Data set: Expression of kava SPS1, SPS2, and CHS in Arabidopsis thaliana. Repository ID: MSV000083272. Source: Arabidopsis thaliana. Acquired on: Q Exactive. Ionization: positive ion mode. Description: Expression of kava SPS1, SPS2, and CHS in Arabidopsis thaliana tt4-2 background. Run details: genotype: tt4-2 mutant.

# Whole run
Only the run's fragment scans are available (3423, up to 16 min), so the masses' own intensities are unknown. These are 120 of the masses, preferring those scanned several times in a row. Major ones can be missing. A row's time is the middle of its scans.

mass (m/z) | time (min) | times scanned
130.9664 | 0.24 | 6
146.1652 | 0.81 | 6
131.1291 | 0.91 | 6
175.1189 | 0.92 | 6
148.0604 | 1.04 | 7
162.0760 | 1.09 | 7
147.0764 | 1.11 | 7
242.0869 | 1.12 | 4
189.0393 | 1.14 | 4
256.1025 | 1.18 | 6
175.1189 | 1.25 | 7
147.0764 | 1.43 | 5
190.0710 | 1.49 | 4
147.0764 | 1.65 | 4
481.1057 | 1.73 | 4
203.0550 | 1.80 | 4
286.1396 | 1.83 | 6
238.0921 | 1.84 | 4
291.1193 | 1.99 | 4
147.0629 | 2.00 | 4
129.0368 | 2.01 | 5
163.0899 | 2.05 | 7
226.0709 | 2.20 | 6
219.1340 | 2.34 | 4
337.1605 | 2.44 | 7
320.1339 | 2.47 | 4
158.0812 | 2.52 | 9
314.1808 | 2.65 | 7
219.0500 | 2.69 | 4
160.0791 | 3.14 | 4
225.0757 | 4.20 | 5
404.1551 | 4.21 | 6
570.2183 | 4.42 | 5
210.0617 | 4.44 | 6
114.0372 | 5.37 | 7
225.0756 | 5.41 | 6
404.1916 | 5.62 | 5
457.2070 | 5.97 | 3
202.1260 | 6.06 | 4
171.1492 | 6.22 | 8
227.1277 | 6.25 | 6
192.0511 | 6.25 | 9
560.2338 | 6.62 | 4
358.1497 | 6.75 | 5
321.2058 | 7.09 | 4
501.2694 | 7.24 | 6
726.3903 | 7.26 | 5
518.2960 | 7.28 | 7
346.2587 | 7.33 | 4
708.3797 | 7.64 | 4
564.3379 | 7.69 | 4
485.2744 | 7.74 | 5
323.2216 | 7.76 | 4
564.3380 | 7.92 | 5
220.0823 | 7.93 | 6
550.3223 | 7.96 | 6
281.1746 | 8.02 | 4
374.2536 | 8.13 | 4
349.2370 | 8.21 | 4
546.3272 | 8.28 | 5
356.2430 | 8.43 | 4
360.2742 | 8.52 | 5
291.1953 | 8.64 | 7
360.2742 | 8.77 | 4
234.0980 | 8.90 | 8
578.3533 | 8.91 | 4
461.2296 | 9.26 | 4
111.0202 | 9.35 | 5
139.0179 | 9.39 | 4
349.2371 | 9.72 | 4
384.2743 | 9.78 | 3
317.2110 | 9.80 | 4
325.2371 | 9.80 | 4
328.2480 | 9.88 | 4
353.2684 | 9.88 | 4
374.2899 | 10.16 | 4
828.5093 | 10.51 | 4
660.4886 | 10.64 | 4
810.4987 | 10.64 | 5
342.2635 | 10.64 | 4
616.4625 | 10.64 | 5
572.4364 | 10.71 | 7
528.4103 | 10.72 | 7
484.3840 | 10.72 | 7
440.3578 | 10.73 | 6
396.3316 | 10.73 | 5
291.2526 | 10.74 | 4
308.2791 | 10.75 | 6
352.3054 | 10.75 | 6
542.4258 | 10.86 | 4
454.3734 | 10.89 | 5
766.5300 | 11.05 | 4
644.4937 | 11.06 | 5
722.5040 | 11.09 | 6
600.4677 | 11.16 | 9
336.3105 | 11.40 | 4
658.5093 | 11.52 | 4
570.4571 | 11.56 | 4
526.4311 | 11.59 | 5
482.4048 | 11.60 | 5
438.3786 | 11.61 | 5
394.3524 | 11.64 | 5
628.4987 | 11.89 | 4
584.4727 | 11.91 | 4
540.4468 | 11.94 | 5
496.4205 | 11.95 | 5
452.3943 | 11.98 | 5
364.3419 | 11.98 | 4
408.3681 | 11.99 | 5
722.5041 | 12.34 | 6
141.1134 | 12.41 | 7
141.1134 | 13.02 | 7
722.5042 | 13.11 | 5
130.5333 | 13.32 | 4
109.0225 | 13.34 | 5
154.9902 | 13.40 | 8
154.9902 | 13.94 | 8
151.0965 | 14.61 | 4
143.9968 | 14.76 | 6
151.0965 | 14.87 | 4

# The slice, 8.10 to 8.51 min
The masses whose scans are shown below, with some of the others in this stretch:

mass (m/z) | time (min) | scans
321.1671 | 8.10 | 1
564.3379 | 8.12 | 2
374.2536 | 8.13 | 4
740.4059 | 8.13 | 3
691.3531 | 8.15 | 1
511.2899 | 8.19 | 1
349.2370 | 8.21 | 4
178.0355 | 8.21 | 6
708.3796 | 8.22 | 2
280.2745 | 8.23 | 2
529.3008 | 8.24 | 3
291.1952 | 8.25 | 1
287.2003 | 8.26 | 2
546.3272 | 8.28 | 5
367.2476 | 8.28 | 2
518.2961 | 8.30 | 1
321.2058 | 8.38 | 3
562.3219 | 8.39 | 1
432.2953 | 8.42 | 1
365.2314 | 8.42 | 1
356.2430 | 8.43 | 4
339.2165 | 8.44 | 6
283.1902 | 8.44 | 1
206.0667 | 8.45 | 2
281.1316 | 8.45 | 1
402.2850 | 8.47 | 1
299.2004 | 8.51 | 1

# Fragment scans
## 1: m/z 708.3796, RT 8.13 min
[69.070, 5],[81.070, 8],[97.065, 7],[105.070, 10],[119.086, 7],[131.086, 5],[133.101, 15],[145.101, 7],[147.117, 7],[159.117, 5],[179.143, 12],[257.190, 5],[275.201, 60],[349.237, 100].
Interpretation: Tentatively CCC=CCC1C(=O)C=CC1CCCCCCCC(=O)OC(CO)COC1OC(COC2OC(CO)C(O)C(O)C2O)C(O)C(O)C1O or a related isomer (C33H54O15, [M+NH4]+). (p = 0.50).
Peak formulas, by exact mass: 349.237 = C21H33O4+ | 275.201 = C18H27O2+ | 257.190 = C18H25O+ | 179.143 = C12H19O+ | 159.117 = C12H15+ | 147.117 = C11H15+ | 145.101 = C11H13+ | 133.101 = C10H13+ | 131.086 = C10H11+ | 119.086 = C9H11+ | 105.070 = C8H9+ | 97.065 = C6H9O+ | 81.070 = C6H9+ | 69.070 = C5H9+
Structure candidates for C33H54O15 [M+NH4]+, most likely first: CCC=CCC1C(=O)C=CC1CCCCCCCC(=O)OC(CO)COC1OC(COC2OC(CO)C(O)C(O)C2O)C(O)C(O)C1O, p=5% | CCC=CCC1C(=O)C=CC1CCCCCCCC(=O)OCC(O)COC1OC(COC2OC(CO)C(O)C(O)C2O)C(O)C(O)C1O (in silico), p=5% | none of these, p=90%

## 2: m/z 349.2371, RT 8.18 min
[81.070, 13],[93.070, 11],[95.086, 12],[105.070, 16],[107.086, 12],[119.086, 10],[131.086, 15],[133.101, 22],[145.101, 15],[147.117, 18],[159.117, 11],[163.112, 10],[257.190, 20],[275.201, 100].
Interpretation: Ion formula C21H33O4+; adduct and structure open. May be an in-source fragment. (p = 1.00).
Peak formulas, by exact mass: 275.201 = C18H27O2+ (loss of C3H6O2) | 257.190 = C18H25O+ (loss of C3H8O3) | 163.112 = C11H15O+ | 159.117 = C12H15+ | 147.117 = C11H15+ | 145.101 = C11H13+ | 133.101 = C10H13+ | 131.086 = C10H11+ | 119.086 = C9H11+ | 107.086 = C8H11+ | 105.070 = C8H9+ | 95.086 = C7H11+ | 93.070 = C7H9+ | 81.070 = C6H9+

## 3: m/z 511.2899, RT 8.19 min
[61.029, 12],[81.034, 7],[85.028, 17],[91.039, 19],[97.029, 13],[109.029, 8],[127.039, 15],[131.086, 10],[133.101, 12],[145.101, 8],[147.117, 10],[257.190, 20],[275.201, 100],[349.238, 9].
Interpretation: Ion formula C27H43O9+; adduct and structure open. (p = 0.96).
Peak formulas, by exact mass: 349.238 = C21H33O4+ | 275.201 = C18H27O2+ | 257.190 = C18H25O+ | 147.117 = C11H15+ | 145.101 = C11H13+ | 133.101 = C10H13+ | 131.086 = C10H11+ | 127.039 = C6H7O3+ | 109.029 = C6H5O2+ | 97.029 = C5H5O2+ | 91.039 = C3H7O3+ | 85.028 = C4H5O2+ | 81.034 = C5H5O+ | 61.029 = C2H5O2+
Structure candidates for C27H44O10 [M+H-H2O]+, most likely first: CCC=CCC1C(=O)C=CC1CCCCCCCC(=O)OCC(O)COC1OC(CO)C(O)C(O)C1O, p=14% | none of these, p=86%

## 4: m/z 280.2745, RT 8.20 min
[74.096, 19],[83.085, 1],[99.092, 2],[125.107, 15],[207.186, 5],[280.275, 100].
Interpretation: C17H34N3+; most likely C17H33N3 as [M+H]+. No structure assigned. (p = 0.85).
Peak formulas, by exact mass: 280.275 = C17H34N3+ (precursor) | 207.186 = C13H23N2+ (loss of C4H11N) | 125.107 = C7H13N2+ | 99.092 = C5H11N2+ | 83.085 = C6H11+ | 74.096 = C4H12N+
Structure candidates for C17H33N3 [M+H]+, most likely first: 2,3-dicyclohexyl-1,1-diethylguanidine, CCN(CC)C(=NC1CCCCC1)NC1CCCCC1, p=34% | none of these, p=66%

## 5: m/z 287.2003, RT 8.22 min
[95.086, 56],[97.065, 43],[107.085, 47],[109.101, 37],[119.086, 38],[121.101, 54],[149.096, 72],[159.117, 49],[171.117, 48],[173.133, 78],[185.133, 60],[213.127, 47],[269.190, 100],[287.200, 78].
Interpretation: Ion formula C19H27O2+; adduct and structure open. (p = 0.99).
Peak formulas, by exact mass: 287.200 = C19H27O2+ (precursor) | 269.190 = C19H25O+ (loss of H2O) | 213.127 = C15H17O+ (loss of C4H10O) | 185.133 = C14H17+ | 173.133 = C13H17+ | 171.117 = C13H15+ | 159.117 = C12H15+ | 149.096 = C10H13O+ | 121.101 = C9H13+ | 119.086 = C9H11+ | 109.101 = C8H13+ | 107.085 = C8H11+ | 97.065 = C6H9O+ | 95.086 = C7H11+
Structure candidates, most likely first: CC1=CC(O)CC(C)=CC(O)C(=O)C=CC2C(CC1)C2(C)C as [M+H-H2O]+, p=5% | CC12CCC3C(CC=C4CCCC(=O)C43C)C1CCC2=O as [M+H]+, p=5% | CC12CCC3C(CCC45CC(=O)CCC34C5)C1CCC2=O as [M+H]+, p=4% | CC1CC2=CC(=O)CCC2C2CCC3(C)C(=O)CCC3C12 as [M+H]+, p=3% | none of these, p=83%

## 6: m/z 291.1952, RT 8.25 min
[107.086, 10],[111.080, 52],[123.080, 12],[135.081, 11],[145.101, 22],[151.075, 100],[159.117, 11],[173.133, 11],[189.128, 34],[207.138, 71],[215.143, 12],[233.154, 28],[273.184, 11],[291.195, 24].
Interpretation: Ion formula C18H27O3+; adduct and structure open. (p = 0.99).
Peak formulas, by exact mass: 291.195 = C18H27O3+ (precursor) | 273.184 = C18H25O2+ (loss of H2O) | 233.154 = C15H21O2+ (loss of C3H6O) | 215.143 = C15H19O+ (loss of C3H8O2) | 207.138 = C13H19O2+ (loss of C5H8O) | 189.128 = C13H17O+ | 173.133 = C13H17+ | 159.117 = C12H15+ | 151.075 = C9H11O2+ | 145.101 = C11H13+ | 135.081 = C9H11O+ | 123.080 = C8H11O+ | 111.080 = C7H11O+ | 107.086 = C8H11+

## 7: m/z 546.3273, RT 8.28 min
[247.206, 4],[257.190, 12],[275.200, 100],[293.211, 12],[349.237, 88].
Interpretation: C27H48NO10+; most likely C27H44O10 as [M+NH4]+. No structure assigned. (p = 0.99). Likely class: Fatty Acyls.
Peak formulas, by exact mass: 349.237 = C21H33O4+ | 293.211 = C18H29O3+ | 275.200 = C18H27O2+ | 257.190 = C18H25O+ | 247.206 = C17H27O+

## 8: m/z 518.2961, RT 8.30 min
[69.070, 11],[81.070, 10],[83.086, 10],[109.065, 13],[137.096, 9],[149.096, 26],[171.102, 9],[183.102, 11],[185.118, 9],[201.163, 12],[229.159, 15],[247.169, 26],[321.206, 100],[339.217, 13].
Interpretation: C25H44NO10+; most likely C25H40O10 as [M+NH4]+. No structure assigned. (p = 0.97).
Peak formulas, by exact mass: 339.217 = C19H31O5+ | 321.206 = C19H29O4+ | 247.169 = C16H23O2+ | 229.159 = C16H21O+ | 201.163 = C15H21+ | 185.118 = C10H17O3+ | 183.102 = C10H15O3+ | 171.102 = C9H15O3+ | 149.096 = C10H13O+ | 137.096 = C9H13O+ | 109.065 = C7H9O+ | 83.086 = C6H11+ | 81.070 = C6H9+ | 69.070 = C5H9+

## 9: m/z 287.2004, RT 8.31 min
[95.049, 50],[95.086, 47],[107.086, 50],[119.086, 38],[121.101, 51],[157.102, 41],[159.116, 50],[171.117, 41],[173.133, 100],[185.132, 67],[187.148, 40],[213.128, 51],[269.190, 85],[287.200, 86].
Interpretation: Ion formula C19H27O2+; adduct and structure open. (p = 0.99).
Peak formulas, by exact mass: 287.200 = C19H27O2+ (precursor) | 269.190 = C19H25O+ (loss of H2O) | 213.128 = C15H17O+ (loss of C4H10O) | 187.148 = C14H19+ | 185.132 = C14H17+ | 173.133 = C13H17+ | 171.117 = C13H15+ | 159.116 = C12H15+ | 157.102 = C12H13+ | 121.101 = C9H13+ | 119.086 = C9H11+ | 107.086 = C8H11+ | 95.086 = C7H11+ | 95.049 = C6H7O+
Structure candidates for C19H28O3 [M+H-H2O]+, most likely first: CCCCC1=C(C)C(O)(C=CC(C)=CC=O)C(C)(C)CC1=O, p=8% | CC(C=CC1(O)C(C)=C(CC(C)C)C(=O)CC1(C)C)=CC=O, p=6% | CC1=CC(O)CC(C)=CC(O)C(=O)C=CC2C(CC1)C2(C)C, p=5% | Caribenol B, CC(C)=CC1CC(C)C2CCC(C)C3=C2C1(O)C(C)(O)C3=O, p=4% | none of these, p=77%

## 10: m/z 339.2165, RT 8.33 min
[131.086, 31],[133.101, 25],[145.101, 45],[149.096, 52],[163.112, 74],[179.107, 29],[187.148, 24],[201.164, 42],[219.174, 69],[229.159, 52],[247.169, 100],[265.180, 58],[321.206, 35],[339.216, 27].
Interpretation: Ion formula C19H31O5+; adduct and structure open. (p = 1.00).
Peak formulas, by exact mass: 339.216 = C19H31O5+ (precursor) | 321.206 = C19H29O4+ (loss of H2O) | 265.180 = C16H25O3+ (loss of C3H6O2) | 247.169 = C16H23O2+ (loss of C3H8O3) | 229.159 = C16H21O+ | 219.174 = C15H23O+ | 201.164 = C15H21+ | 187.148 = C14H19+ | 179.107 = C11H15O2+ | 163.112 = C11H15O+ | 149.096 = C10H13O+ | 145.101 = C11H13+ | 133.101 = C10H13+ | 131.086 = C10H11+

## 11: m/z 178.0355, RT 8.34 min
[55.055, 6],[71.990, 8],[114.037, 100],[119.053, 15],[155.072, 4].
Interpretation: Putatively sulforaphane (C6H11NOS2, [M+H]+): CS(=O)CCCCN=C=S. Compound class: Organosulfur compounds > Sulfoxides.
Peak formulas, by exact mass: 119.053 = C5H11OS+ (piece *CCCCS(C)=O) | 114.037 = C5H8NS+ (piece *CCCCN=C=S) | 71.990 = C2H2NS+ | 55.055 = C4H7+

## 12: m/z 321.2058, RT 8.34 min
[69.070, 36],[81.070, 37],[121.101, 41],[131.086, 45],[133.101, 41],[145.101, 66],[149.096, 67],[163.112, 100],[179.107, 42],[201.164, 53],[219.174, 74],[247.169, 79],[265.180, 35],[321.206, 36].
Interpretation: Ion formula C19H29O4+; adduct and structure open. May be an in-source fragment. (p = 0.99).
Peak formulas, by exact mass: 321.206 = C19H29O4+ (precursor) | 265.180 = C16H25O3+ (loss of C3H4O) | 247.169 = C16H23O2+ (loss of C3H6O2) | 219.174 = C15H23O+ | 201.164 = C15H21+ | 179.107 = C11H15O2+ | 163.112 = C11H15O+ | 149.096 = C10H13O+ | 145.101 = C11H13+ | 133.101 = C10H13+ | 131.086 = C10H11+ | 121.101 = C9H13+ | 81.070 = C6H9+ | 69.070 = C5H9+

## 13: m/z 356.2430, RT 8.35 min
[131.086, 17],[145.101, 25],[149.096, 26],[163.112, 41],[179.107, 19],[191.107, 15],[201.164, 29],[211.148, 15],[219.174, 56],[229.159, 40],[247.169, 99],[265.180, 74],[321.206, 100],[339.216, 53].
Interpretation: C19H34NO5+; most likely C19H30O5 as [M+NH4]+. No structure assigned. (p = 0.98).
Peak formulas, by exact mass: 339.216 = C19H31O5+ (loss of NH3) | 321.206 = C19H29O4+ (loss of H2O + NH3) | 265.180 = C16H25O3+ (loss of C3H9NO2) | 247.169 = C16H23O2+ | 229.159 = C16H21O+ | 219.174 = C15H23O+ | 211.148 = C16H19+ | 191.107 = C12H15O2+ | 179.107 = C11H15O2+ | 163.112 = C11H15O+ | 149.096 = C10H13O+ | 145.101 = C11H13+ | 131.086 = C10H11+
Structure candidates for C19H30O5 [M+NH4]+, most likely first: CCC=CCC1C(=O)C=CC1CCCCCC(=O)OCC(O)CO (in silico), p=13% | none of these, p=87%

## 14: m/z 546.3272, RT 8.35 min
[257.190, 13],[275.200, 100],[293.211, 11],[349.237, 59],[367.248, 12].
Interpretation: C27H48NO10+; most likely C27H44O10 as [M+NH4]+. No structure assigned. (p = 0.99). Likely class: Fatty Acyls.
Peak formulas, by exact mass: 367.248 = C21H35O5+ | 349.237 = C21H33O4+ | 293.211 = C18H29O3+ | 275.200 = C18H27O2+ | 257.190 = C18H25O+

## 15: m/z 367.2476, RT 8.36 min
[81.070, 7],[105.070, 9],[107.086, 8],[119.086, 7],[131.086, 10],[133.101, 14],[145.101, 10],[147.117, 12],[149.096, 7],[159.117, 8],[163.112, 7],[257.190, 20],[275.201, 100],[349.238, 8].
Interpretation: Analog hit: FA 18:2;O3 | [M+H-H2O]+ | delta +56.0262 | +C3H4O. Ion formula C21H35O5+. Treat the relationship as a lead only.
Peak formulas, by exact mass: 349.238 = C21H33O4+ (loss of H2O) | 275.201 = C18H27O2+ (loss of C3H8O3) | 257.190 = C18H25O+ | 163.112 = C11H15O+ | 159.117 = C12H15+ | 149.096 = C10H13O+ | 147.117 = C11H15+ | 145.101 = C11H13+ | 133.101 = C10H13+ | 131.086 = C10H11+ | 119.086 = C9H11+ | 107.086 = C8H11+ | 105.070 = C8H9+ | 81.070 = C6H9+

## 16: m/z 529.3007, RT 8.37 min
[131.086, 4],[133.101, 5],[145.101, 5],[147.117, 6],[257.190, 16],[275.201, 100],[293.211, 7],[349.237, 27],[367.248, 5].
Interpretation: Comes out with scan 7, and the two masses fit one molecule, C27H44O10, as [M+NH4]+ there and [M+H]+ here. The ion is then C27H45O10+.
Peak formulas, by exact mass: 367.248 = C21H35O5+ | 349.237 = C21H33O4+ | 293.211 = C18H29O3+ | 275.201 = C18H27O2+ | 257.190 = C18H25O+ | 147.117 = C11H15+ | 145.101 = C11H13+ | 133.101 = C10H13+ | 131.086 = C10H11+

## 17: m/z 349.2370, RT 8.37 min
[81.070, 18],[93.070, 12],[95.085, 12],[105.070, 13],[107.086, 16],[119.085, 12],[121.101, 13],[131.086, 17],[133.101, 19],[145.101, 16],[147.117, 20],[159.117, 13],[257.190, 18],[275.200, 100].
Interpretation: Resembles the [M+H-2H2O]+ spectrum of FA 18:2;O3 (m/z 293.2111); the precursor differs by +C3H4O. Ion formula C21H33O4+. Treat the relationship as a lead only.
Peak formulas, by exact mass: 275.200 = C18H27O2+ (loss of C3H6O2) | 257.190 = C18H25O+ (loss of C3H8O3) | 159.117 = C12H15+ | 147.117 = C11H15+ | 145.101 = C11H13+ | 133.101 = C10H13+ | 131.086 = C10H11+ | 121.101 = C9H13+ | 119.085 = C9H11+ | 107.086 = C8H11+ | 105.070 = C8H9+ | 95.085 = C7H11+ | 93.070 = C7H9+ | 81.070 = C6H9+

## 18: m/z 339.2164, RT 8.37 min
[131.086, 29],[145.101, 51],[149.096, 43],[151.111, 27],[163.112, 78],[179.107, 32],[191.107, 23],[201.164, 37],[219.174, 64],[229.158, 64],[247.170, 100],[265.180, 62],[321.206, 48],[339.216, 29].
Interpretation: Ion formula C19H31O5+; adduct and structure open. (p = 1.00).
Peak formulas, by exact mass: 339.216 = C19H31O5+ (precursor) | 321.206 = C19H29O4+ (loss of H2O) | 265.180 = C16H25O3+ (loss of C3H6O2) | 247.170 = C16H23O2+ (loss of C3H8O3) | 229.158 = C16H21O+ | 219.174 = C15H23O+ | 201.164 = C15H21+ | 191.107 = C12H15O2+ | 179.107 = C11H15O2+ | 163.112 = C11H15O+ | 151.111 = C10H15O+ | 149.096 = C10H13O+ | 145.101 = C11H13+ | 131.086 = C10H11+

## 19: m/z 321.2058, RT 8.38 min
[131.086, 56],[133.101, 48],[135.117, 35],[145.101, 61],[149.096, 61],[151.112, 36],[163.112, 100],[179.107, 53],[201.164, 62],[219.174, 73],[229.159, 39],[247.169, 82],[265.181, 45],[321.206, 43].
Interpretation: Comes out with scan 13, and together they fit one molecule, C19H30O5, as [M+NH4]+ there and [M+H-H2O]+ here. The ion is then C19H29O4+.
Peak formulas, by exact mass: 321.206 = C19H29O4+ (precursor) | 265.181 = C16H25O3+ (loss of C3H4O) | 247.169 = C16H23O2+ (loss of C3H6O2) | 229.159 = C16H21O+ (loss of C3H8O3) | 219.174 = C15H23O+ | 201.164 = C15H21+ | 179.107 = C11H15O2+ | 163.112 = C11H15O+ | 151.112 = C10H15O+ | 149.096 = C10H13O+ | 145.101 = C11H13+ | 135.117 = C10H15+ | 133.101 = C10H13+ | 131.086 = C10H11+

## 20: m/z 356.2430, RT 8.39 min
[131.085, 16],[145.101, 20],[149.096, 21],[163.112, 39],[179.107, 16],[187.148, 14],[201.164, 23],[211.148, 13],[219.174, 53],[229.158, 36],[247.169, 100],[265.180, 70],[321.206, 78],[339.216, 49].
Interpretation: C19H34NO5+; most likely C19H30O5 as [M+NH4]+. No structure assigned. (p = 0.98).
Peak formulas, by exact mass: 339.216 = C19H31O5+ (loss of NH3) | 321.206 = C19H29O4+ (loss of H2O + NH3) | 265.180 = C16H25O3+ (loss of C3H9NO2) | 247.169 = C16H23O2+ | 229.158 = C16H21O+ | 219.174 = C15H23O+ | 211.148 = C16H19+ | 187.148 = C14H19+ | 179.107 = C11H15O2+ | 163.112 = C11H15O+ | 149.096 = C10H13O+ | 145.101 = C11H13+ | 131.085 = C10H11+
Structure candidates for C19H30O5 [M+NH4]+, most likely first: CCC=CCC1C(=O)C=CC1CCCCCC(=O)OCC(O)CO (in silico), p=13% | none of these, p=87%

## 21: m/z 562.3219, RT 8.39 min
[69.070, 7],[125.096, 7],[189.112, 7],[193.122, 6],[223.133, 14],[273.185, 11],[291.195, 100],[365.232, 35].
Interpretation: C27H48NO11+; most likely C27H44O11 as [M+NH4]+. No structure assigned. (p = 0.84).
Peak formulas, by exact mass: 365.232 = C21H33O5+ | 291.195 = C18H27O3+ | 273.185 = C18H25O2+ | 223.133 = C13H19O3+ | 193.122 = C12H17O2+ | 189.112 = C9H17O4+ | 125.096 = C8H13O+ | 69.070 = C5H9+

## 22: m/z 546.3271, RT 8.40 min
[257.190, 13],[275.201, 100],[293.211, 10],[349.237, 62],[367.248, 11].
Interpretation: C27H48NO10+; most likely C27H44O10 as [M+NH4]+. No structure assigned. (p = 0.99).
Peak formulas, by exact mass: 367.248 = C21H35O5+ | 349.237 = C21H33O4+ | 293.211 = C18H29O3+ | 275.201 = C18H27O2+ | 257.190 = C18H25O+

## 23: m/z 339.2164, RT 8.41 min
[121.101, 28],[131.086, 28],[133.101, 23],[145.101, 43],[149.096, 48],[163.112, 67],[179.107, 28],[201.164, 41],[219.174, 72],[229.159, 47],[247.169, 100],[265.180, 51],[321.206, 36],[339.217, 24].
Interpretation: Ion formula C19H31O5+; adduct and structure open. (p = 1.00).
Peak formulas, by exact mass: 339.217 = C19H31O5+ (precursor) | 321.206 = C19H29O4+ (loss of H2O) | 265.180 = C16H25O3+ (loss of C3H6O2) | 247.169 = C16H23O2+ (loss of C3H8O3) | 229.159 = C16H21O+ | 219.174 = C15H23O+ | 201.164 = C15H21+ | 179.107 = C11H15O2+ | 163.112 = C11H15O+ | 149.096 = C10H13O+ | 145.101 = C11H13+ | 133.101 = C10H13+ | 131.086 = C10H11+ | 121.101 = C9H13+

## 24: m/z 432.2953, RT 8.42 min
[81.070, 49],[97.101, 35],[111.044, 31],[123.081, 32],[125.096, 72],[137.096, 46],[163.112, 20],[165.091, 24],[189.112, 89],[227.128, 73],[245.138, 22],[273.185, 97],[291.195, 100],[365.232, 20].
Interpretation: Tentative composition C22H42NO7+. This spectrum alone may not be enough to confirm it. (p = 0.68).
Peak formulas, by exact mass: 365.232 = C21H33O5+ | 245.138 = C12H21O5+ | 227.128 = C12H19O4+ | 189.112 = C9H17O4+ | 165.091 = C10H13O2+ | 163.112 = C11H15O+ | 137.096 = C9H13O+ | 125.096 = C8H13O+ | 123.081 = C8H11O+ | 111.044 = C6H7O2+ | 97.101 = C7H13+ | 81.070 = C6H9+

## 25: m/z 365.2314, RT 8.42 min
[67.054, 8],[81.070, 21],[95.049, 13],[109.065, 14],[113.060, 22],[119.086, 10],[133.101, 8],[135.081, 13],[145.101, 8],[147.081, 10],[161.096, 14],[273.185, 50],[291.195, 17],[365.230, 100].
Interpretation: Formula candidates: C21H33O5+, score 0.55. Under C21H33O5+: assigned ions: 291.195 C18H27O3+, 273.185 C18H25O2+, 161.096 C11H13O+, 147.081 C10H11O+, 145.101 C11H13+, 135.081 C9H11O+, 133.101 C10H13+, 119.086 C9H11+, 113.060 C6H9O2+, 109.065 C7H9O+, 95.049 C6H7O+, 81.070 C6H9+, 67.054 C5H7+. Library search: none. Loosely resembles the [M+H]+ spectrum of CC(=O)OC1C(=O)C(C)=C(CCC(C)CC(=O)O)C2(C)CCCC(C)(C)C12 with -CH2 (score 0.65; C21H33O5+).

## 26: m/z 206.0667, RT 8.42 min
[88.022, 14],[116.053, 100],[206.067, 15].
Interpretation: C8H16NOS2+; most likely C8H15NOS2 as [M+H]+. No structure assigned. (p = 0.99).
Peak formulas, by exact mass: 206.067 = C8H16NOS2+ (precursor) | 116.053 = C5H10NS+ (loss of C3H6OS) | 88.022 = C3H6NS+
Structure candidates for C8H15NOS2 [M+H]+, most likely first: oxiran-2-ylmethyl N,N-diethylcarbamodithioate, CCN(CC)C(=S)SCC1CO1, p=17% | 2-oxopropyl N,N-diethylcarbamodithioate, CCN(CC)C(=S)SCC(C)=O, p=9% | none of these, p=74%

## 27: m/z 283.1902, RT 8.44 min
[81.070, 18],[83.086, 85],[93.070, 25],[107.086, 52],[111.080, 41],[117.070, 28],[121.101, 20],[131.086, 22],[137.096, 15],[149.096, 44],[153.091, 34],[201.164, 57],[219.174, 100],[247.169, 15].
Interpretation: Ion formula C16H27O4+; adduct and structure open. (p = 0.99).
Peak formulas, by exact mass: 247.169 = C16H23O2+ (loss of 2 H2O) | 219.174 = C15H23O+ (loss of CH2O2 + H2O) | 201.164 = C15H21+ | 153.091 = C9H13O2+ | 149.096 = C10H13O+ | 137.096 = C9H13O+ | 131.086 = C10H11+ | 121.101 = C9H13+ | 117.070 = C9H9+ | 111.080 = C7H11O+ | 107.086 = C8H11+ | 93.070 = C7H9+ | 83.086 = C6H11+ | 81.070 = C6H9+

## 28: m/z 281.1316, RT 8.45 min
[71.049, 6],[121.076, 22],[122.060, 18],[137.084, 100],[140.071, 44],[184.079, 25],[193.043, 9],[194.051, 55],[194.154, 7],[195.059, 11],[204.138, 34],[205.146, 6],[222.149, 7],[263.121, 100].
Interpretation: C14H21N2O2S+; most likely C14H20N2O2S as [M+H]+. No structure assigned. (p = 0.81).
Peak formulas, by exact mass: 263.121 = C14H19N2OS+ (loss of H2O) | 222.149 = C13H20NO2+ (loss of CHNS) | 204.138 = C13H18NO+ (loss of CH3NOS) | 195.059 = C9H11N2OS+ (loss of C5H10O) | 194.154 = C12H20NO+ (loss of C2HNOS) | 194.051 = C9H10N2OS+• | 193.043 = C9H9N2OS+ (loss of C5H12O) | 184.079 = C9H14NOS+ (loss of C5H7NO) | 140.071 = C7H10NO2+ | 137.084 = C8H11NO+• | 122.060 = C7H8NO+ | 121.076 = C7H9N2+ | 71.049 = C4H7O+

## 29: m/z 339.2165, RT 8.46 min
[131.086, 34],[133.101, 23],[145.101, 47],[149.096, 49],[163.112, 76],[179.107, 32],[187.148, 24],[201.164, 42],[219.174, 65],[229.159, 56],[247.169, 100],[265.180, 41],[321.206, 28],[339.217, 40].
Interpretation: Ion formula C19H31O5+; adduct and structure open. (p = 1.00).
Peak formulas, by exact mass: 339.217 = C19H31O5+ (precursor) | 321.206 = C19H29O4+ (loss of H2O) | 265.180 = C16H25O3+ (loss of C3H6O2) | 247.169 = C16H23O2+ (loss of C3H8O3) | 229.159 = C16H21O+ | 219.174 = C15H23O+ | 201.164 = C15H21+ | 187.148 = C14H19+ | 179.107 = C11H15O2+ | 163.112 = C11H15O+ | 149.096 = C10H13O+ | 145.101 = C11H13+ | 133.101 = C10H13+ | 131.086 = C10H11+

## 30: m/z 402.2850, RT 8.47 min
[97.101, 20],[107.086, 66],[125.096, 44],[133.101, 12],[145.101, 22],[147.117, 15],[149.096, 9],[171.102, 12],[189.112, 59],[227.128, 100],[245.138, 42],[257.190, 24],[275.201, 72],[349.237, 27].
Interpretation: A weak lead: MG 18:3;O2, C21H36O6, [M+NH4]+. (p = 0.51).
Peak formulas, by exact mass: 349.237 = C21H33O4+ (loss of 2 H2O + NH3) | 275.201 = C18H27O2+ | 257.190 = C18H25O+ | 245.138 = C12H21O5+ | 227.128 = C12H19O4+ | 189.112 = C9H17O4+ | 171.102 = C9H15O3+ | 149.096 = C10H13O+ | 147.117 = C11H15+ | 145.101 = C11H13+ | 133.101 = C10H13+ | 125.096 = C8H13O+ | 107.086 = C8H11+ | 97.101 = C7H13+

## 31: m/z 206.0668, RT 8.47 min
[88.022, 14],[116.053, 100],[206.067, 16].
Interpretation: C8H16NOS2+; most likely C8H15NOS2 as [M+H]+. No structure assigned. (p = 0.99).
Peak formulas, by exact mass: 206.067 = C8H16NOS2+ (precursor) | 116.053 = C5H10NS+ (loss of C3H6OS) | 88.022 = C3H6NS+
Structure candidates for C8H15NOS2 [M+H]+, most likely first: oxiran-2-ylmethyl N,N-diethylcarbamodithioate, CCN(CC)C(=S)SCC1CO1, p=17% | 2-oxopropyl N,N-diethylcarbamodithioate, CCN(CC)C(=S)SCC(C)=O, p=9% | none of these, p=74%

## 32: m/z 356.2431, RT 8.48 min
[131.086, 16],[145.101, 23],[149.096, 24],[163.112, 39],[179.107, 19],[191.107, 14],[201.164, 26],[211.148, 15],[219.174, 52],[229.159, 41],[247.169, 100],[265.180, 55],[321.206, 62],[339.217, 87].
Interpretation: C19H34NO5+; most likely C19H30O5 as [M+NH4]+. No structure assigned. (p = 0.98).
Peak formulas, by exact mass: 339.217 = C19H31O5+ (loss of NH3) | 321.206 = C19H29O4+ (loss of H2O + NH3) | 265.180 = C16H25O3+ (loss of C3H9NO2) | 247.169 = C16H23O2+ | 229.159 = C16H21O+ | 219.174 = C15H23O+ | 211.148 = C16H19+ | 191.107 = C12H15O2+ | 179.107 = C11H15O2+ | 163.112 = C11H15O+ | 149.096 = C10H13O+ | 145.101 = C11H13+ | 131.086 = C10H11+
Structure candidates for C19H30O5 [M+NH4]+, most likely first: CCC=CCC1C(=O)C=CC1CCCCCC(=O)OCC(O)CO (in silico), p=13% | none of these, p=87%

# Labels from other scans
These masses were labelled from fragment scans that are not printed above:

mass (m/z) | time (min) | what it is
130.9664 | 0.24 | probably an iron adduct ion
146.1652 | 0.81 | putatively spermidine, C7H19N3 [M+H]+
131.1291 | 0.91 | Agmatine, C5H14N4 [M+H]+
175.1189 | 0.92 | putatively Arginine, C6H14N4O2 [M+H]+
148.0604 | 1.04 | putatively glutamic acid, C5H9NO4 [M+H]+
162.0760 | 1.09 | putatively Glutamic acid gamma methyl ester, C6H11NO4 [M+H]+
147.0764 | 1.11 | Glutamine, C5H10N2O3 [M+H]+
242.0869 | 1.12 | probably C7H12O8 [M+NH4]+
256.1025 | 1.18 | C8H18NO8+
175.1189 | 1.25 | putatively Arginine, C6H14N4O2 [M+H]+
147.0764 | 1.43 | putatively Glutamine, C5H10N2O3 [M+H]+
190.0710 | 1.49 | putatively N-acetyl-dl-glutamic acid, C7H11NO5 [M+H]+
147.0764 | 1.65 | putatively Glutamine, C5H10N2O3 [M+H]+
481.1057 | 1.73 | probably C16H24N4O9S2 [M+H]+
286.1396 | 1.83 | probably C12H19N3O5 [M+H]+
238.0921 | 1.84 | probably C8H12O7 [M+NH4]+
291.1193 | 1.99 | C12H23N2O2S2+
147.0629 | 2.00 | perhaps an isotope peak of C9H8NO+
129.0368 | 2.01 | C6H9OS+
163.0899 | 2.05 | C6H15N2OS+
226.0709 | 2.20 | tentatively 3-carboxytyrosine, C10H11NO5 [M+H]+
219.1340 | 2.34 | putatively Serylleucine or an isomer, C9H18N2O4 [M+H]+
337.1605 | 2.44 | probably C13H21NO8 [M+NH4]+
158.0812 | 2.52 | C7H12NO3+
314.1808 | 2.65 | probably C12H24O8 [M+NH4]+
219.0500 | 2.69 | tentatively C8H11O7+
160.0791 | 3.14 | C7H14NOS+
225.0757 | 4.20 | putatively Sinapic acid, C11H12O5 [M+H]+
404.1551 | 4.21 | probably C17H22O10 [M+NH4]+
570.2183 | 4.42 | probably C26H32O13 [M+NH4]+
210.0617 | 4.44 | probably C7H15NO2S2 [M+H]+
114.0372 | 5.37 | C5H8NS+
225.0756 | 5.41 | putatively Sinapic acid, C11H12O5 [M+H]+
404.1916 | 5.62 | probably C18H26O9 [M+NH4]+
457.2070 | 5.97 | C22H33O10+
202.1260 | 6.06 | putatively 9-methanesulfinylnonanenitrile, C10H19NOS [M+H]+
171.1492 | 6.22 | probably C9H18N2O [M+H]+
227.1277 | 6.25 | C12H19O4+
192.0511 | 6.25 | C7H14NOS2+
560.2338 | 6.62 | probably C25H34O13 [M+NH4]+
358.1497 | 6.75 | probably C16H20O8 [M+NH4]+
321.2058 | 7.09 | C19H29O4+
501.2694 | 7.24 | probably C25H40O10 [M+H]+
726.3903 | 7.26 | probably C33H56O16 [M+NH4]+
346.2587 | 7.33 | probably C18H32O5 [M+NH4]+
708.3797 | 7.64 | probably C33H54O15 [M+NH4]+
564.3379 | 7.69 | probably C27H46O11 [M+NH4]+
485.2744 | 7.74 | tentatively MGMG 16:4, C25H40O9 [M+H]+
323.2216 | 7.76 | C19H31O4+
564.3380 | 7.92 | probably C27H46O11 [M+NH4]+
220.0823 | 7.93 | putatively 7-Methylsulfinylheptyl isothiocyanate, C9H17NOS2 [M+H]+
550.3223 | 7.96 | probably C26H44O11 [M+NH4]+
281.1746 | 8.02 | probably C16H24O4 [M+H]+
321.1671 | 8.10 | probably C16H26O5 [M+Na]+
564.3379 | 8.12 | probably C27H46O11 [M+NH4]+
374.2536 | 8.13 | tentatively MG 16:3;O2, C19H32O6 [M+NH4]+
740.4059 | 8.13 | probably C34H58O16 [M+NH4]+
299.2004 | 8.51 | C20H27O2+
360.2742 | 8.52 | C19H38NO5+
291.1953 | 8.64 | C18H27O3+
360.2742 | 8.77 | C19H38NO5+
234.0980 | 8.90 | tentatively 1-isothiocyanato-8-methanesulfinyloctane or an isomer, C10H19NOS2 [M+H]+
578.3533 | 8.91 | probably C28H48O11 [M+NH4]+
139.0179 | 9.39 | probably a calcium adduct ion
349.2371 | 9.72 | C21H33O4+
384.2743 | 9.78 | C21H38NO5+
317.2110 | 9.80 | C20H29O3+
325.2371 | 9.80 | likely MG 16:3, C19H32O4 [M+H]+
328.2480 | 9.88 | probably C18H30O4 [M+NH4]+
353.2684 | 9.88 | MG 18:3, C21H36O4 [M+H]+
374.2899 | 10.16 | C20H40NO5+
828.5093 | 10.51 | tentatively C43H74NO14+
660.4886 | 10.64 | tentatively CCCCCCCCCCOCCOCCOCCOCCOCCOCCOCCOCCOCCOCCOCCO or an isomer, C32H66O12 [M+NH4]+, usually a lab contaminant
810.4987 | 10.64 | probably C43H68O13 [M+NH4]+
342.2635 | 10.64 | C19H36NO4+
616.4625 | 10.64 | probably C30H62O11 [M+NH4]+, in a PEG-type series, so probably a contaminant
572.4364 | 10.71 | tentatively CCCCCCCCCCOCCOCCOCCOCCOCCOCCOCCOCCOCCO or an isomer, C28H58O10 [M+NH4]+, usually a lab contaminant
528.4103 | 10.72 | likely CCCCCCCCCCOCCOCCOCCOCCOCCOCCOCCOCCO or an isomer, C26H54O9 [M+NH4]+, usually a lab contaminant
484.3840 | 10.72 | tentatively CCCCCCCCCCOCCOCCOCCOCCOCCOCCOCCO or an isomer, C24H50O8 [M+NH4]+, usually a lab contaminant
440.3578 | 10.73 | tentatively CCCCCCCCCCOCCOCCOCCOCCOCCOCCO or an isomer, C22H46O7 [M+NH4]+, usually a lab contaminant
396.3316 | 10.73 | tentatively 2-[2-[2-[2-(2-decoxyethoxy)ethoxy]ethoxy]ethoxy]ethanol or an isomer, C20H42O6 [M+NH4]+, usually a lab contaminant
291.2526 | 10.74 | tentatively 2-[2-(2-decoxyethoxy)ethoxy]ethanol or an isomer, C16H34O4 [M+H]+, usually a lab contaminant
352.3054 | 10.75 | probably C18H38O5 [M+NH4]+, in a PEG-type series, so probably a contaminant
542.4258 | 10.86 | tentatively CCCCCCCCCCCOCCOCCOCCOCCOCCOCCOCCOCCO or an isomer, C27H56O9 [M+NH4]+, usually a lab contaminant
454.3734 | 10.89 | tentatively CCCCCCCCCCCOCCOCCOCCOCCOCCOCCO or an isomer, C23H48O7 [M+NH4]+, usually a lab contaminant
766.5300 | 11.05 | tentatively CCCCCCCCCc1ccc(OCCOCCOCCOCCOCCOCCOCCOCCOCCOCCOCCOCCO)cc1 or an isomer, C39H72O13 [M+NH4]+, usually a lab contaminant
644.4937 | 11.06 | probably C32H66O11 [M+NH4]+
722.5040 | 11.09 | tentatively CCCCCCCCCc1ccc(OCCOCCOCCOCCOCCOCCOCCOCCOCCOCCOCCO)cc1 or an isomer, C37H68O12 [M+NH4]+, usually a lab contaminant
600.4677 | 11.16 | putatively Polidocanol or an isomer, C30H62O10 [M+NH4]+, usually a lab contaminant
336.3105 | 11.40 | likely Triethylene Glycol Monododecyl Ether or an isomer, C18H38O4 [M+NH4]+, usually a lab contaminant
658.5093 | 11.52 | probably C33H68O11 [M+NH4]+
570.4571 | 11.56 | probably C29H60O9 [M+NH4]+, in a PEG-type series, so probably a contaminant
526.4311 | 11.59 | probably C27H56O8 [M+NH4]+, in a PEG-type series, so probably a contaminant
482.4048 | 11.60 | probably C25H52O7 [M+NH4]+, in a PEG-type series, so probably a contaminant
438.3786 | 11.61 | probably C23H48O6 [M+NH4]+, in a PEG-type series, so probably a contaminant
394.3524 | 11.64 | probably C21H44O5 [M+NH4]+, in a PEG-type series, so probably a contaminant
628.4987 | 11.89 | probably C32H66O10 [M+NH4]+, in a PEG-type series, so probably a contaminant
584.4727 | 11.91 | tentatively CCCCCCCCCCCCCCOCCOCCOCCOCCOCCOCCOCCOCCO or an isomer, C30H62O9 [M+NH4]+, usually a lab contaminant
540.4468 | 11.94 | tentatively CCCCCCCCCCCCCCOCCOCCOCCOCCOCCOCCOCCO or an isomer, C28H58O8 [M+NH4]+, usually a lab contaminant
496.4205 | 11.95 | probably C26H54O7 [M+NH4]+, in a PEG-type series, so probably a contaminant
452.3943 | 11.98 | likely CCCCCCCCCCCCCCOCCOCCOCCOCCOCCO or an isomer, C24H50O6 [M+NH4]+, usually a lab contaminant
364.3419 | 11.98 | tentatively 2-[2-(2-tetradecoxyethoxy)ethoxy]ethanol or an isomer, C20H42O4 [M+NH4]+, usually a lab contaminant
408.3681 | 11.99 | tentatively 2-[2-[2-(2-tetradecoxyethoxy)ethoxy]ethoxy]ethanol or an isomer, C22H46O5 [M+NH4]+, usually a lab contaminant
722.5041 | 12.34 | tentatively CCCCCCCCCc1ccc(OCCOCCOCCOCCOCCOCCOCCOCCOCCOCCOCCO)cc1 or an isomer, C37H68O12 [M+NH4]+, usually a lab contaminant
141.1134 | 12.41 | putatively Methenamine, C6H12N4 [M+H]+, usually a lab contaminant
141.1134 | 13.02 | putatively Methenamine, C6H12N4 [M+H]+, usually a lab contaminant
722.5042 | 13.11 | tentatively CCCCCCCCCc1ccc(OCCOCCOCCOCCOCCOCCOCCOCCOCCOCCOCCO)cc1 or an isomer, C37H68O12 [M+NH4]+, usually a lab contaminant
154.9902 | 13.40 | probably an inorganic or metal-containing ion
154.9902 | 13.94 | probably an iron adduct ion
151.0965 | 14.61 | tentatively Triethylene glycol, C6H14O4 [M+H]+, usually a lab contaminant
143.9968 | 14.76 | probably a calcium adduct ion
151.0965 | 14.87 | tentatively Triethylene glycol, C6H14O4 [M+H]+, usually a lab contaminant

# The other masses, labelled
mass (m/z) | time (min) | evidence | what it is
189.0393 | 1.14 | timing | probably [M+H-2H2O]+ of the molecule that gives 242.0869 (C7H12O8)
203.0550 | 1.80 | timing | probably [M+H-H2O]+ of the molecule that gives 238.0921 (C8H12O7)
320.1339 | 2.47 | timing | probably [M+H]+ of the molecule that gives 337.1605 (C13H21NO8)
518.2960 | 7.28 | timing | probably [M+NH4]+ of the molecule that gives 501.2694 (C25H40O10)
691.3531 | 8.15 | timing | probably [M+H]+ of the molecule that gives 708.3796 (C33H54O15)
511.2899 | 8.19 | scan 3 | C27H43O9+
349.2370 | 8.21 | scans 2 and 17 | C21H33O4+
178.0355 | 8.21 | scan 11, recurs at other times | putatively sulforaphane, C6H11NOS2 [M+H]+ (perhaps background, or a peak's tail)
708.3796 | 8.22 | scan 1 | tentatively CCC=CCC1C(=O)C=CC1CCCCCCCC(=O)OC(CO)COC1OC(COC2OC(CO)C(O)C(O)C2O)C(O)C(O)C1O or an isomer, C33H54O15 [M+NH4]+
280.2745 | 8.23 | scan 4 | probably C17H33N3 [M+H]+
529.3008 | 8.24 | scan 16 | probably C27H44O10 [M+H]+
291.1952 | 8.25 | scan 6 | C18H27O3+
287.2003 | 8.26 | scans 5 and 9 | C19H27O2+
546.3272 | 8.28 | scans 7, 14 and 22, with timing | probably [M+NH4]+ of the molecule that gives 529.3008 (C27H44O10)
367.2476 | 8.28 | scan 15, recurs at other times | C21H35O5+ (perhaps background, or a peak's tail)
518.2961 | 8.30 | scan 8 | probably C25H40O10 [M+NH4]+
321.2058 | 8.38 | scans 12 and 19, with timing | probably [M+H-H2O]+ of the molecule that gives 356.2430 (C19H30O5)
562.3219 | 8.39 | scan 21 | probably C27H44O11 [M+NH4]+
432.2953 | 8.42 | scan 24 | tentatively C22H42NO7+
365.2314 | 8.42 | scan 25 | unknown
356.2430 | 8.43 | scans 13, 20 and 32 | probably C19H30O5 [M+NH4]+
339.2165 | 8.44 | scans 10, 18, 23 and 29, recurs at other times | C19H31O5+ (perhaps background, or a peak's tail)
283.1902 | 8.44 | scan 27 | C16H27O4+
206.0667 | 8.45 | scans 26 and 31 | probably C8H15NOS2 [M+H]+
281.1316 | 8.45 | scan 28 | probably C14H20N2O2S [M+H]+
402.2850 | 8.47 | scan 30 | tentatively MG 18:3;O2, C21H36O6 [M+NH4]+
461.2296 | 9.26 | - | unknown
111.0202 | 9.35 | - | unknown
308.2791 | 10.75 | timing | probably [M+NH4]+ of the molecule that gives 291.2526 (tentatively 2-[2-(2-decoxyethoxy)ethoxy]ethanol or an isomer), usually a lab contaminant
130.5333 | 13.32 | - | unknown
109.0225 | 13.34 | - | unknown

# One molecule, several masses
- At 1.12 min, 2 masses probably come from one molecule, C7H12O8: 242.0869 [M+NH4]+ and 189.0393 [M+H-2H2O]+.
- At 1.84 min, 2 masses probably come from one molecule, C8H12O7: 238.0921 [M+NH4]+ and 203.0550 [M+H-H2O]+.
- At 2.44 min, 2 masses probably come from one molecule, C13H21NO8: 337.1605 [M+NH4]+ and 320.1339 [M+H]+.
- At 7.24 min, 2 masses probably come from one molecule, C25H40O10: 501.2694 [M+H]+ and 518.2960 [M+NH4]+.
- At 8.22 min, 2 masses probably come from one molecule, tentatively CCC=CCC1C(=O)C=CC1CCCCCCCC(=O)OC(CO)COC1OC(COC2OC(CO)C(O)C(O)C2O)C(O)C(O)C1O or an isomer (C33H54O15): 708.3796 [M+NH4]+ and 691.3531 [M+H]+.
- At 8.24 min, 2 masses probably come from one molecule, C27H44O10: 529.3008 [M+H]+ and 546.3272 [M+NH4]+.
- At 8.43 min, 2 masses probably come from one molecule, C19H30O5: 356.2430 [M+NH4]+ and 321.2058 [M+H-H2O]+.
- At 10.74 min, 2 masses probably come from one molecule, tentatively 2-[2-(2-decoxyethoxy)ethoxy]ethanol or an isomer (C16H34O4), usually a lab contaminant: 291.2526 [M+H]+ and 308.2791 [M+NH4]+.